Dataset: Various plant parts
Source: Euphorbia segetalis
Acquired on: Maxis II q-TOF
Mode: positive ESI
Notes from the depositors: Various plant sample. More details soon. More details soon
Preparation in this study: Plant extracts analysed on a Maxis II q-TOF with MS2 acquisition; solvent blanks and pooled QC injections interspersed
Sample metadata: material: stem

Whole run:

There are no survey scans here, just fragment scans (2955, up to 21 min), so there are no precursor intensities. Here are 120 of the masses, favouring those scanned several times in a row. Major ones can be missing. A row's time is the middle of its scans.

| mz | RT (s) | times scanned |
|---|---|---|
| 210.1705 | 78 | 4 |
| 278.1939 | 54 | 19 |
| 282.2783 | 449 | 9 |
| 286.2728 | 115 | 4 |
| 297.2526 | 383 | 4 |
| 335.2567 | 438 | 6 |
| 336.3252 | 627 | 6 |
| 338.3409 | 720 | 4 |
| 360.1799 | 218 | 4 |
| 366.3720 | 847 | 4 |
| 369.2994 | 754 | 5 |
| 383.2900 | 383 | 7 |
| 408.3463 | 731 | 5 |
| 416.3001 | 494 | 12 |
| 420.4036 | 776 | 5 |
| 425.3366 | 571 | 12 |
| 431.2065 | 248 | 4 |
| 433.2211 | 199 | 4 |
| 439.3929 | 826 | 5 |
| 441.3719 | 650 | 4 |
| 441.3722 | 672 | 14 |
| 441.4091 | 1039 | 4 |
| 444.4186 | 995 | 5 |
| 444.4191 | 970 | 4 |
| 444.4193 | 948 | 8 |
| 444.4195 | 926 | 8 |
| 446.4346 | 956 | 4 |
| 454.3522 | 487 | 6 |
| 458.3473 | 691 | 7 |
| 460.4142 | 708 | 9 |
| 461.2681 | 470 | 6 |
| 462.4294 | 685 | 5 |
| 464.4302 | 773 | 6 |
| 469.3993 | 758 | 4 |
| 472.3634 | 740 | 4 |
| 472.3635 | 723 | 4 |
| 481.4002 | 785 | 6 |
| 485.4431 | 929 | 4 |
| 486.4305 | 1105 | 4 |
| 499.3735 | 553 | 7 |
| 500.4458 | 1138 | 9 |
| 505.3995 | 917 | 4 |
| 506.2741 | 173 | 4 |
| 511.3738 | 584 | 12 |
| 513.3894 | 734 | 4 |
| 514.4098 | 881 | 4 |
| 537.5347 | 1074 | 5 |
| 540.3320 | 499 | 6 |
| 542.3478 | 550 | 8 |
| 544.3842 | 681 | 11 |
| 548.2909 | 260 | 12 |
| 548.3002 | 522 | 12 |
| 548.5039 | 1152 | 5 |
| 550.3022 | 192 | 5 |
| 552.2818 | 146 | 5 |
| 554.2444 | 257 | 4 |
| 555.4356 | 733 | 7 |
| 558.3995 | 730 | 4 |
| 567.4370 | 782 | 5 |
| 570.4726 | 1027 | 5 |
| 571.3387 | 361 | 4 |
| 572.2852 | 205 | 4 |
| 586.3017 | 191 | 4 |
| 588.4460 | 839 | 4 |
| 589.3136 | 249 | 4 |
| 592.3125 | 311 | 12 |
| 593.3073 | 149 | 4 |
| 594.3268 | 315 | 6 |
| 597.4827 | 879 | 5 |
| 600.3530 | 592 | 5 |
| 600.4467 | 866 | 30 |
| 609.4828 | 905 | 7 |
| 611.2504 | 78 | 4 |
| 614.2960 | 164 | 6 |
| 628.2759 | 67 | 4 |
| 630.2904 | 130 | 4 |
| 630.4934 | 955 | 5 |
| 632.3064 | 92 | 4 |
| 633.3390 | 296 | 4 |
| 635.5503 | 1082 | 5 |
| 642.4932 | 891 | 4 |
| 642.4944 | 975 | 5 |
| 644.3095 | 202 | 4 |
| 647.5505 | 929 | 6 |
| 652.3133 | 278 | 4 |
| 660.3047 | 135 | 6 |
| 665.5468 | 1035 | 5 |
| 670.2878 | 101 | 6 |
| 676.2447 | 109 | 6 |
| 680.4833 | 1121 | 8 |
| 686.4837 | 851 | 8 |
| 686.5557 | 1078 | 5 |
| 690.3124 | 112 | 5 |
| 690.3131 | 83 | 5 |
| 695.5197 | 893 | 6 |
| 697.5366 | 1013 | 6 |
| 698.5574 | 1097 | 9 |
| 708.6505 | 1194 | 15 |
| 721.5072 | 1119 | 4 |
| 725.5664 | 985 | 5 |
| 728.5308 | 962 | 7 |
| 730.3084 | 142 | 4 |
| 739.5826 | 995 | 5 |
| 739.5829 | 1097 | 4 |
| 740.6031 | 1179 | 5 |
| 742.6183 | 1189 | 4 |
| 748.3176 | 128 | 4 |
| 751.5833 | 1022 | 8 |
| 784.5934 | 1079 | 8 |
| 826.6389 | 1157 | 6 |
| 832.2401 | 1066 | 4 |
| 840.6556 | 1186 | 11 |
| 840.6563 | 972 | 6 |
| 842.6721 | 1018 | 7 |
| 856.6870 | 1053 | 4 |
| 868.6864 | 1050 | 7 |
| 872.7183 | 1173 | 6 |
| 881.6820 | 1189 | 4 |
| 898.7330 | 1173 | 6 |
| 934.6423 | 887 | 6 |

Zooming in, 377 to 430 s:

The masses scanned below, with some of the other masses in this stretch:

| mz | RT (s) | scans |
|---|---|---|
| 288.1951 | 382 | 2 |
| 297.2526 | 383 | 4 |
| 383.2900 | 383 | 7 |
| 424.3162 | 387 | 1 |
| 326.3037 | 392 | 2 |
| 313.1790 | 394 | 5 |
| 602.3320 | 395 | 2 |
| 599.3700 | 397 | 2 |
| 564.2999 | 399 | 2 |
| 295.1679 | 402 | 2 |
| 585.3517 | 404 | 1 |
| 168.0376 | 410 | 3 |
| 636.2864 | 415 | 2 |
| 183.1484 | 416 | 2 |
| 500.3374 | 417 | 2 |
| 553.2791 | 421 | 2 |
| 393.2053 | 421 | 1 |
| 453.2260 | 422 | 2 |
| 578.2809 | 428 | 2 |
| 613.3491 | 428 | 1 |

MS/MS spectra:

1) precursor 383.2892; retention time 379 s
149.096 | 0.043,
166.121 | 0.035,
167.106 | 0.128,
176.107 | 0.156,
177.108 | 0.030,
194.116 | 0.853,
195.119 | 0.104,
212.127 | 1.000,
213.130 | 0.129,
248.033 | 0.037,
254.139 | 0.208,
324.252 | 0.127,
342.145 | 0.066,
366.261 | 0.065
Likely formula C21H35NO4 ([M+NH4]+, ion C21H39N2O4+). (p = 0.95).
Annotated peaks: 366.261 C21H36NO4+ (NH3 lost); 324.252 C19H34NO3+ (C2H5NO lost); 254.139 C13H20NO4+; 212.127 C11H18NO3+; 194.116 C11H16NO2+; 176.107 C11H14NO+; 167.106 C10H15O2+; 149.096 C10H13O+

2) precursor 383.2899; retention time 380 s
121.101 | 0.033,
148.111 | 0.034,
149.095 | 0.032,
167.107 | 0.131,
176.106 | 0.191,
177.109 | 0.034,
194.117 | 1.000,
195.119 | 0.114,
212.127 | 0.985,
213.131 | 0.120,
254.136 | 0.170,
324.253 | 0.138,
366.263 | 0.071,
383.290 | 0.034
Likely formula C21H35NO4 ([M+NH4]+, ion C21H39N2O4+). (p = 0.95).
Annotated peaks: 383.290 C21H39N2O4+ precursor; 366.263 C21H36NO4+ (NH3 lost); 324.253 C19H34NO3+ (C2H5NO lost); 254.136 C13H20NO4+; 212.127 C11H18NO3+; 194.117 C11H16NO2+; 176.106 C11H14NO+; 167.107 C10H15O2+

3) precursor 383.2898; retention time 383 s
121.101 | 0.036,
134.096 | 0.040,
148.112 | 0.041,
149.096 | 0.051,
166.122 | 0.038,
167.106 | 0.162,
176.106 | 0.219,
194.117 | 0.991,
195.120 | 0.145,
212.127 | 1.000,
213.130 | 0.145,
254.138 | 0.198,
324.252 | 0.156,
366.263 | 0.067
Likely formula C21H35NO4 ([M+NH4]+, ion C21H39N2O4+). (p = 0.96).
Annotated peaks: 366.263 C21H36NO4+ (NH3 lost); 324.252 C19H34NO3+ (C2H5NO lost); 254.138 C13H20NO4+; 212.127 C11H18NO3+; 194.117 C11H16NO2+; 176.106 C11H14NO+; 167.106 C10H15O2+; 149.096 C10H13O+; 148.112 C10H14N+

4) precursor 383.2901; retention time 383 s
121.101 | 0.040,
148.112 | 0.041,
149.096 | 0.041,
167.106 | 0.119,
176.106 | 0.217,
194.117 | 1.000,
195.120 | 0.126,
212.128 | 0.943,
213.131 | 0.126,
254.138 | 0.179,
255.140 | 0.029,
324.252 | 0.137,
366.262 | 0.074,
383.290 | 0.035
Tentative composition C21H39N2O4+. (p = 0.78).
Annotated peaks: 383.290 C21H39N2O4+ precursor; 366.262 C21H36NO4+ (NH3 lost); 324.252 C19H34NO3+ (C2H5NO lost); 254.138 C13H20NO4+; 212.128 C11H18NO3+; 194.117 C11H16NO2+; 176.106 C11H14NO+; 167.106 C10H15O2+; 149.096 C10H13O+; 148.112 C10H14N+; 121.101 C9H13+

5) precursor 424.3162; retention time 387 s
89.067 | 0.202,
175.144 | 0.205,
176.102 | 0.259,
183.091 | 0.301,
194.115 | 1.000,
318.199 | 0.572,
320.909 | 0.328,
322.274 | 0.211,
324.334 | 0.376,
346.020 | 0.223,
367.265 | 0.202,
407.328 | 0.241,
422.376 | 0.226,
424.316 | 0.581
Tentative composition C23H42N3O4+. Another ion of the same compound would help confirm this.

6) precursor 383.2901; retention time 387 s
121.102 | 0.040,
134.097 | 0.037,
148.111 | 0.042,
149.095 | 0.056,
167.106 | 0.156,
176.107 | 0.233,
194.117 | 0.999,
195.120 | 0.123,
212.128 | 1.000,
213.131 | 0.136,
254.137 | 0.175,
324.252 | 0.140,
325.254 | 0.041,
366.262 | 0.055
Tentative composition C21H39N2O4+. (p = 0.78).
Annotated peaks: 366.262 C21H36NO4+ (NH3 lost); 324.252 C19H34NO3+ (C2H5NO lost); 254.137 C13H20NO4+; 212.128 C11H18NO3+; 194.117 C11H16NO2+; 176.107 C11H14NO+; 167.106 C10H15O2+; 149.095 C10H13O+; 148.111 C10H14N+; 121.102 C9H13+

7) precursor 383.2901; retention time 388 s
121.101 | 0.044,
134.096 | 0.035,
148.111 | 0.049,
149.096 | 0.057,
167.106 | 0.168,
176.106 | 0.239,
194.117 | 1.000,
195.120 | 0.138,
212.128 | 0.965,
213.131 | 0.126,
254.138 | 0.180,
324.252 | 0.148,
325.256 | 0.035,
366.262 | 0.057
Tentative composition C21H39N2O4+. (p = 0.78).
Annotated peaks: 366.262 C21H36NO4+ (NH3 lost); 324.252 C19H34NO3+ (C2H5NO lost); 254.138 C13H20NO4+; 212.128 C11H18NO3+; 194.117 C11H16NO2+; 176.106 C11H14NO+; 167.106 C10H15O2+; 149.096 C10H13O+; 148.111 C10H14N+; 121.101 C9H13+

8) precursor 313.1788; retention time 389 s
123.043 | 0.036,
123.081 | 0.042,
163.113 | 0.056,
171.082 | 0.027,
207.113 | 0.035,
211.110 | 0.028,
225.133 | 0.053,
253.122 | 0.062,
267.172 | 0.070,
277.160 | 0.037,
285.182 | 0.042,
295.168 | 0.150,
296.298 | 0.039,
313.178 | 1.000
The ion is C20H25O3+. This scan alone may not settle the call. (p = 0.96).
Annotated peaks: 313.178 C20H25O3+ precursor; 295.168 C20H23O2+ (H2O lost); 285.182 C19H25O2+ (CO lost); 277.160 C20H21O+ (2 H2O lost); 267.172 C19H23O+ (CH2O2 lost); 253.122 C17H17O2+ (C3H8O lost); 211.110 C15H15O+; 171.082 C12H11O+; 163.113 C11H15O+; 123.081 C8H11O+; 123.043 C7H7O2+

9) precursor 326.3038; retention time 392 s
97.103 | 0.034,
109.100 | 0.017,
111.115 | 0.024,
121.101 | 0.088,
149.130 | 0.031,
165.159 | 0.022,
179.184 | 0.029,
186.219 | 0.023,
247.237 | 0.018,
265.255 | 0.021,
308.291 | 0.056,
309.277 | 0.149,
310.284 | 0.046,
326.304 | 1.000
The ion is C20H40NO2+. (p = 0.99).
Annotated peaks: 326.304 C20H40NO2+ precursor; 309.277 C20H37O2+ (NH3 lost); 308.291 C20H38NO+ (H2O lost); 265.255 C18H33O+ (C2H7NO lost); 149.130 C11H17+; 121.101 C9H13+; 111.115 C8H15+; 109.100 C8H13+; 97.103 C7H13+

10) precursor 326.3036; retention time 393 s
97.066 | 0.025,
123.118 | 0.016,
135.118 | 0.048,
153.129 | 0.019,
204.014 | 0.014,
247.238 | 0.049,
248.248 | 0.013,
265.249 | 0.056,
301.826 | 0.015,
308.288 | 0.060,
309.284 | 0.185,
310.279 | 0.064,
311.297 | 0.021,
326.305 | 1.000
The ion is C20H40NO2+.

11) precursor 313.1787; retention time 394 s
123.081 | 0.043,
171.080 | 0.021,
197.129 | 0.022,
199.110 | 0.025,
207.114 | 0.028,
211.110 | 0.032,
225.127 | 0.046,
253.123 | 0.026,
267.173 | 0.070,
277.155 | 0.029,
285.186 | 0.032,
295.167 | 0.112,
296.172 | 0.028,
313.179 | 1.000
Tentative composition C20H25O3+. (p = 0.76).
Annotated peaks: 313.179 C20H25O3+ precursor; 295.167 C20H23O2+ (H2O lost); 285.186 C19H25O2+ (CO lost); 277.155 C20H21O+ (2 H2O lost); 267.173 C19H23O+ (CH2O2 lost); 253.123 C17H17O2+ (C3H8O lost); 225.127 C16H17O+ (C4H8O2 lost); 211.110 C15H15O+; 207.114 C16H15+; 199.110 C14H15O+; 171.080 C12H11O+; 123.081 C8H11O+

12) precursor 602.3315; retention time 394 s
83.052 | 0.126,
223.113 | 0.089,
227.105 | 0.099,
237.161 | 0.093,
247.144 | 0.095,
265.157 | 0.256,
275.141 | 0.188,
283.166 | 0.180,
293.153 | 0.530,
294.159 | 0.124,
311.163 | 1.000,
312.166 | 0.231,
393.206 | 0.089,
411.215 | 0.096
Tentative composition C33H48NO9+. (p = 0.84).
Annotated peaks: 411.215 C25H31O5+; 393.206 C25H29O4+; 311.163 C20H23O3+; 293.153 C20H21O2+; 283.166 C19H23O2+; 275.141 C20H19O+; 265.157 C19H21O+; 237.161 C18H21+; 227.105 C15H15O2+; 223.113 C16H15O+

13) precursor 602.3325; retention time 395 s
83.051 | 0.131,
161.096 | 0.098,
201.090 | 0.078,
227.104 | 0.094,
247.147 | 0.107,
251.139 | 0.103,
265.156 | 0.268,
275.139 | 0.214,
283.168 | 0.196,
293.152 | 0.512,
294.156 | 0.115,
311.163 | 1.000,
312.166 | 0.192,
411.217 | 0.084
Tentative composition C33H48NO9+. (p = 0.84).
Annotated peaks: 411.217 C25H31O5+; 311.163 C20H23O3+; 293.152 C20H21O2+; 283.168 C19H23O2+; 265.156 C19H21O+; 247.147 C19H19+; 227.104 C15H15O2+; 201.090 C13H13O2+; 161.096 C11H13O+

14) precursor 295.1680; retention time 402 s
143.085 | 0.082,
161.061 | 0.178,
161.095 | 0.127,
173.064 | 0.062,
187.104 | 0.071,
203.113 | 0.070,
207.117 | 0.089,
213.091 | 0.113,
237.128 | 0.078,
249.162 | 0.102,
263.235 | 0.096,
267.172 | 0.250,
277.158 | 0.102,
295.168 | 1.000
Tentative composition C20H23O2+. (p = 0.84).
Annotated peaks: 295.168 C20H23O2+ precursor; 277.158 C20H21O+ (H2O lost); 267.172 C19H23O+ (CO lost); 249.162 C19H21+ (CH2O2 lost); 237.128 C17H17O+ (C3H6O lost); 213.091 C14H13O2+ (C6H10 lost); 207.117 C16H15+ (C4H8O2 lost); 161.095 C11H13O+; 161.061 C10H9O2+; 143.085 C11H11+

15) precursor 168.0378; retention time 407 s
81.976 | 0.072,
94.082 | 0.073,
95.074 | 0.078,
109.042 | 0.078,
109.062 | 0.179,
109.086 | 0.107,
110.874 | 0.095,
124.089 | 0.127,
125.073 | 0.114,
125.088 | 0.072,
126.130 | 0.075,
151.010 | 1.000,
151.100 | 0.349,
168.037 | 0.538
Mass differences fit NH3 to 151.010.

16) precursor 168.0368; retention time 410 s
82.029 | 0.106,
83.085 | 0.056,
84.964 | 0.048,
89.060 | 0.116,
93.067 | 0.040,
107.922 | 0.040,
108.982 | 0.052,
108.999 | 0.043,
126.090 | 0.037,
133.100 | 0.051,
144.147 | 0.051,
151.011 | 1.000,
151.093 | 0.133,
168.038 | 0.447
Mass differences fit NH3 to 151.011. Formula candidates: C4H7N3NaO3+, score 0.10.

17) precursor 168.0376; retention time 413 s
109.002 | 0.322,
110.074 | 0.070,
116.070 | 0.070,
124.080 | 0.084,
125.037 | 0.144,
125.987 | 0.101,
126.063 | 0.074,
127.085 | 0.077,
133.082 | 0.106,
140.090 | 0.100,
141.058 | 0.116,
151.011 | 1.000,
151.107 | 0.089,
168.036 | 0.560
Mass differences fit NH3 to 151.011. Formula candidates: C4H7N3NaO3+, score 0.10.

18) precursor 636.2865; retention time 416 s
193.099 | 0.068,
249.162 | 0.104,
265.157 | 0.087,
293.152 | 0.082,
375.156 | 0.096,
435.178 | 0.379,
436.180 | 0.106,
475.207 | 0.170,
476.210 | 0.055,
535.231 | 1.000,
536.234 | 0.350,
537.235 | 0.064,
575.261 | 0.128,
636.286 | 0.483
Formula candidates: C28H46NO15+, score 0.25.

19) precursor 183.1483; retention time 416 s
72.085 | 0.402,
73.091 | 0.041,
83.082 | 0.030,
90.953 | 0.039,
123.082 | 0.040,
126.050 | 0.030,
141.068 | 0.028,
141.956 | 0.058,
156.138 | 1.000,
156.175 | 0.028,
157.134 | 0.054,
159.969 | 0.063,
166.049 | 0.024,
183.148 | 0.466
Likely formula C10H18N2O ([M+H]+, ion C10H19N2O+). This scan alone may not settle the call. (p = 0.92).
Chance of each structure: 0.07 N-(1-cyano-2-methylpropyl)-3-methylbutanamide, CC(C)CC(=O)NC(C#N)C(C)C as [M+H]+; 0.04 Valrocemide, CCCC(CCC)C(=O)NCC(N)=O as [M+H-H2O]+; 0.03 N-(1-cyano-2-methylpropyl)-2,2-dimethylpropanamide, CC(C)C(C#N)NC(=O)C(C)(C)C as [M+H]+; 0.86 not listed
Annotated peaks: 183.148 C10H19N2O+ precursor; 157.134 C8H17N2O+ (C2H2 lost); 156.138 C9H18NO+ (HCN lost)

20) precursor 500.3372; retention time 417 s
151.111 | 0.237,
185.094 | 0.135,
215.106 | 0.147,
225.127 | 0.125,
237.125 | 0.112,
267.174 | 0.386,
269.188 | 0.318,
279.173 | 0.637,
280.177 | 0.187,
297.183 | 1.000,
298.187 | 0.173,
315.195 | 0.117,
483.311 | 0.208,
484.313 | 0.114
Likely formula C30H42O5 ([M+NH4]+, ion C30H46NO5+). This scan alone may not settle the call. (p = 0.82).
Annotated peaks: 483.311 C30H43O5+ (NH3 lost); 315.195 C20H27O3+; 297.183 C20H25O2+; 279.173 C20H23O+; 269.188 C19H25O+; 267.174 C19H23O+; 237.125 C17H17O+; 225.127 C16H17O+; 215.106 C14H15O2+; 185.094 C13H13O+; 151.111 C10H15O+

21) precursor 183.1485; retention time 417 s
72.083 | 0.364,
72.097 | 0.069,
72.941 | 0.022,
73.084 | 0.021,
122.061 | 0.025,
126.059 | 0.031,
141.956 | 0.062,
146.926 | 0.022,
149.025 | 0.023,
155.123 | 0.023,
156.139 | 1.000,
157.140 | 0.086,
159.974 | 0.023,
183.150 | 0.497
Likely formula C10H18N2O ([M+H]+, ion C10H19N2O+). This scan alone may not settle the call. (p = 0.88).
Annotated peaks: 183.150 C10H19N2O+ precursor; 156.139 C9H18NO+ (HCN lost)

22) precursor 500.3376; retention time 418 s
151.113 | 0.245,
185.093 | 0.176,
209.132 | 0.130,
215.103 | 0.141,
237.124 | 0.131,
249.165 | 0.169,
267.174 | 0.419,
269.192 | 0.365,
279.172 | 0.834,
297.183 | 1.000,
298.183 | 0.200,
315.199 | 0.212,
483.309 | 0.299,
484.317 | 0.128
Tentative composition C30H46NO5+. This scan alone may not settle the call. (p = 0.86).
Annotated peaks: 483.309 C30H43O5+ (NH3 lost); 298.183 C19H24NO2+; 297.183 C20H25O2+; 279.172 C20H23O+; 269.192 C19H25O+; 267.174 C19H23O+; 249.165 C19H21+; 209.132 C16H17+; 151.113 C10H15O+

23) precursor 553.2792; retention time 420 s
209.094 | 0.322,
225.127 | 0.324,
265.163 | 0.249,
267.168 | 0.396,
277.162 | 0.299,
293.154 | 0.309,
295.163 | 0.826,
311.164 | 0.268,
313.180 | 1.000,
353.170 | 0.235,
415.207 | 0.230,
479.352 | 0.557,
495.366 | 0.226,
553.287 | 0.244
Tentative composition C32H41O8+. (p = 0.60).
Annotated peaks: 415.207 C24H31O6+; 353.170 C22H25O4+; 313.180 C20H25O3+; 311.164 C20H23O3+; 293.154 C20H21O2+; 277.162 C13H25O6+; 265.163 C12H25O6+; 225.127 C16H17O+; 209.094 C15H13O+

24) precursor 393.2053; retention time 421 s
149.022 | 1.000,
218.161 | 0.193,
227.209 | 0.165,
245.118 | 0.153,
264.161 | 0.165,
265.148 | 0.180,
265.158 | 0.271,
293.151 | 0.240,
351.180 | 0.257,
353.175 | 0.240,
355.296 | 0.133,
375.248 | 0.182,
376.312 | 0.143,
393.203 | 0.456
Tentative composition C25H29O4+. This scan alone may not settle the call. (p = 0.81).
Annotated peaks: 393.203 C25H29O4+ precursor; 353.175 C22H25O4+ (C3H4 lost); 293.151 C20H21O2+; 265.158 C19H21O+; 245.118 C15H17O3+; 149.022 C8H5O3+

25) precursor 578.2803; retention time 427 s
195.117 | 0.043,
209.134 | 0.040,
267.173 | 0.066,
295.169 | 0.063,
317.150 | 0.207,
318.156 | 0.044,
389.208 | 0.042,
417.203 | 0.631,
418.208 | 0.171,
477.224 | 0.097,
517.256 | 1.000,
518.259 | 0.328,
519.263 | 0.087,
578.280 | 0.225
Formula candidates: C26H44NO13+, score 0.23.

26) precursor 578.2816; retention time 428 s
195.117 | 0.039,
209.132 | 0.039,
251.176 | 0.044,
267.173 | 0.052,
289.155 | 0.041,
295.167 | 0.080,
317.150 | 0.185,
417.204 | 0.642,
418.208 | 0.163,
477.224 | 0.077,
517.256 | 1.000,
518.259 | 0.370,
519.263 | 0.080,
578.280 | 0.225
Formula candidates: C26H44NO13+, score 0.27.

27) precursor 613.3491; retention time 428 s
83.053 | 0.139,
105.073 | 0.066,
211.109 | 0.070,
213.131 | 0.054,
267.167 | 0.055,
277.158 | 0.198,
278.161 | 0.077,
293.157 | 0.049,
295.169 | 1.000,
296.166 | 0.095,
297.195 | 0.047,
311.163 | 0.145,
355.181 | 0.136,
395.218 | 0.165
Tentative composition C35H50NO8+. What was isolated is the M+1 isotope of that ion. (p = 0.54)

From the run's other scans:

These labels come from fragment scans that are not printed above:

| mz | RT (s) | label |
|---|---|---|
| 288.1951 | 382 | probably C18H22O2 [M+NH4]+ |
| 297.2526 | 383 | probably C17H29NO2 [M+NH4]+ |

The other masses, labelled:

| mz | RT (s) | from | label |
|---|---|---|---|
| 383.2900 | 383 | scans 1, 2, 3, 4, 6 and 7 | probably C21H35NO4 [M+NH4]+ |
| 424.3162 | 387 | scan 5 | tentatively C23H42N3O4+ |
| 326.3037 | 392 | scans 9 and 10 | C20H40NO2+ |
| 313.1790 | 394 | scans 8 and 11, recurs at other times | probably C20H25O3+ (perhaps background, or a peak's tail) |
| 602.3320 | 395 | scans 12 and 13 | tentatively C33H48NO9+ |
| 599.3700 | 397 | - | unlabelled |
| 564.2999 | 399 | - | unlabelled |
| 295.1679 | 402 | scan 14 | tentatively C20H23O2+ |
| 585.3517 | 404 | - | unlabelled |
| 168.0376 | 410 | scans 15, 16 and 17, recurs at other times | unlabelled (perhaps background, or a peak's tail) |
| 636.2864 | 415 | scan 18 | unlabelled |
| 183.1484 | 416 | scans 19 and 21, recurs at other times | probably C10H18N2O [M+H]+ (perhaps background, or a peak's tail) |
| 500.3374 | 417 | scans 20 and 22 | probably C30H42O5 [M+NH4]+ |
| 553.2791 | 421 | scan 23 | tentatively C32H41O8+ |
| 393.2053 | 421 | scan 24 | tentatively C25H29O4+ |
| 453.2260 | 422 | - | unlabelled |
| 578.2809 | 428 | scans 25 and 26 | unlabelled |
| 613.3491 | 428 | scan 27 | perhaps an isotope peak of C35H50NO8+ |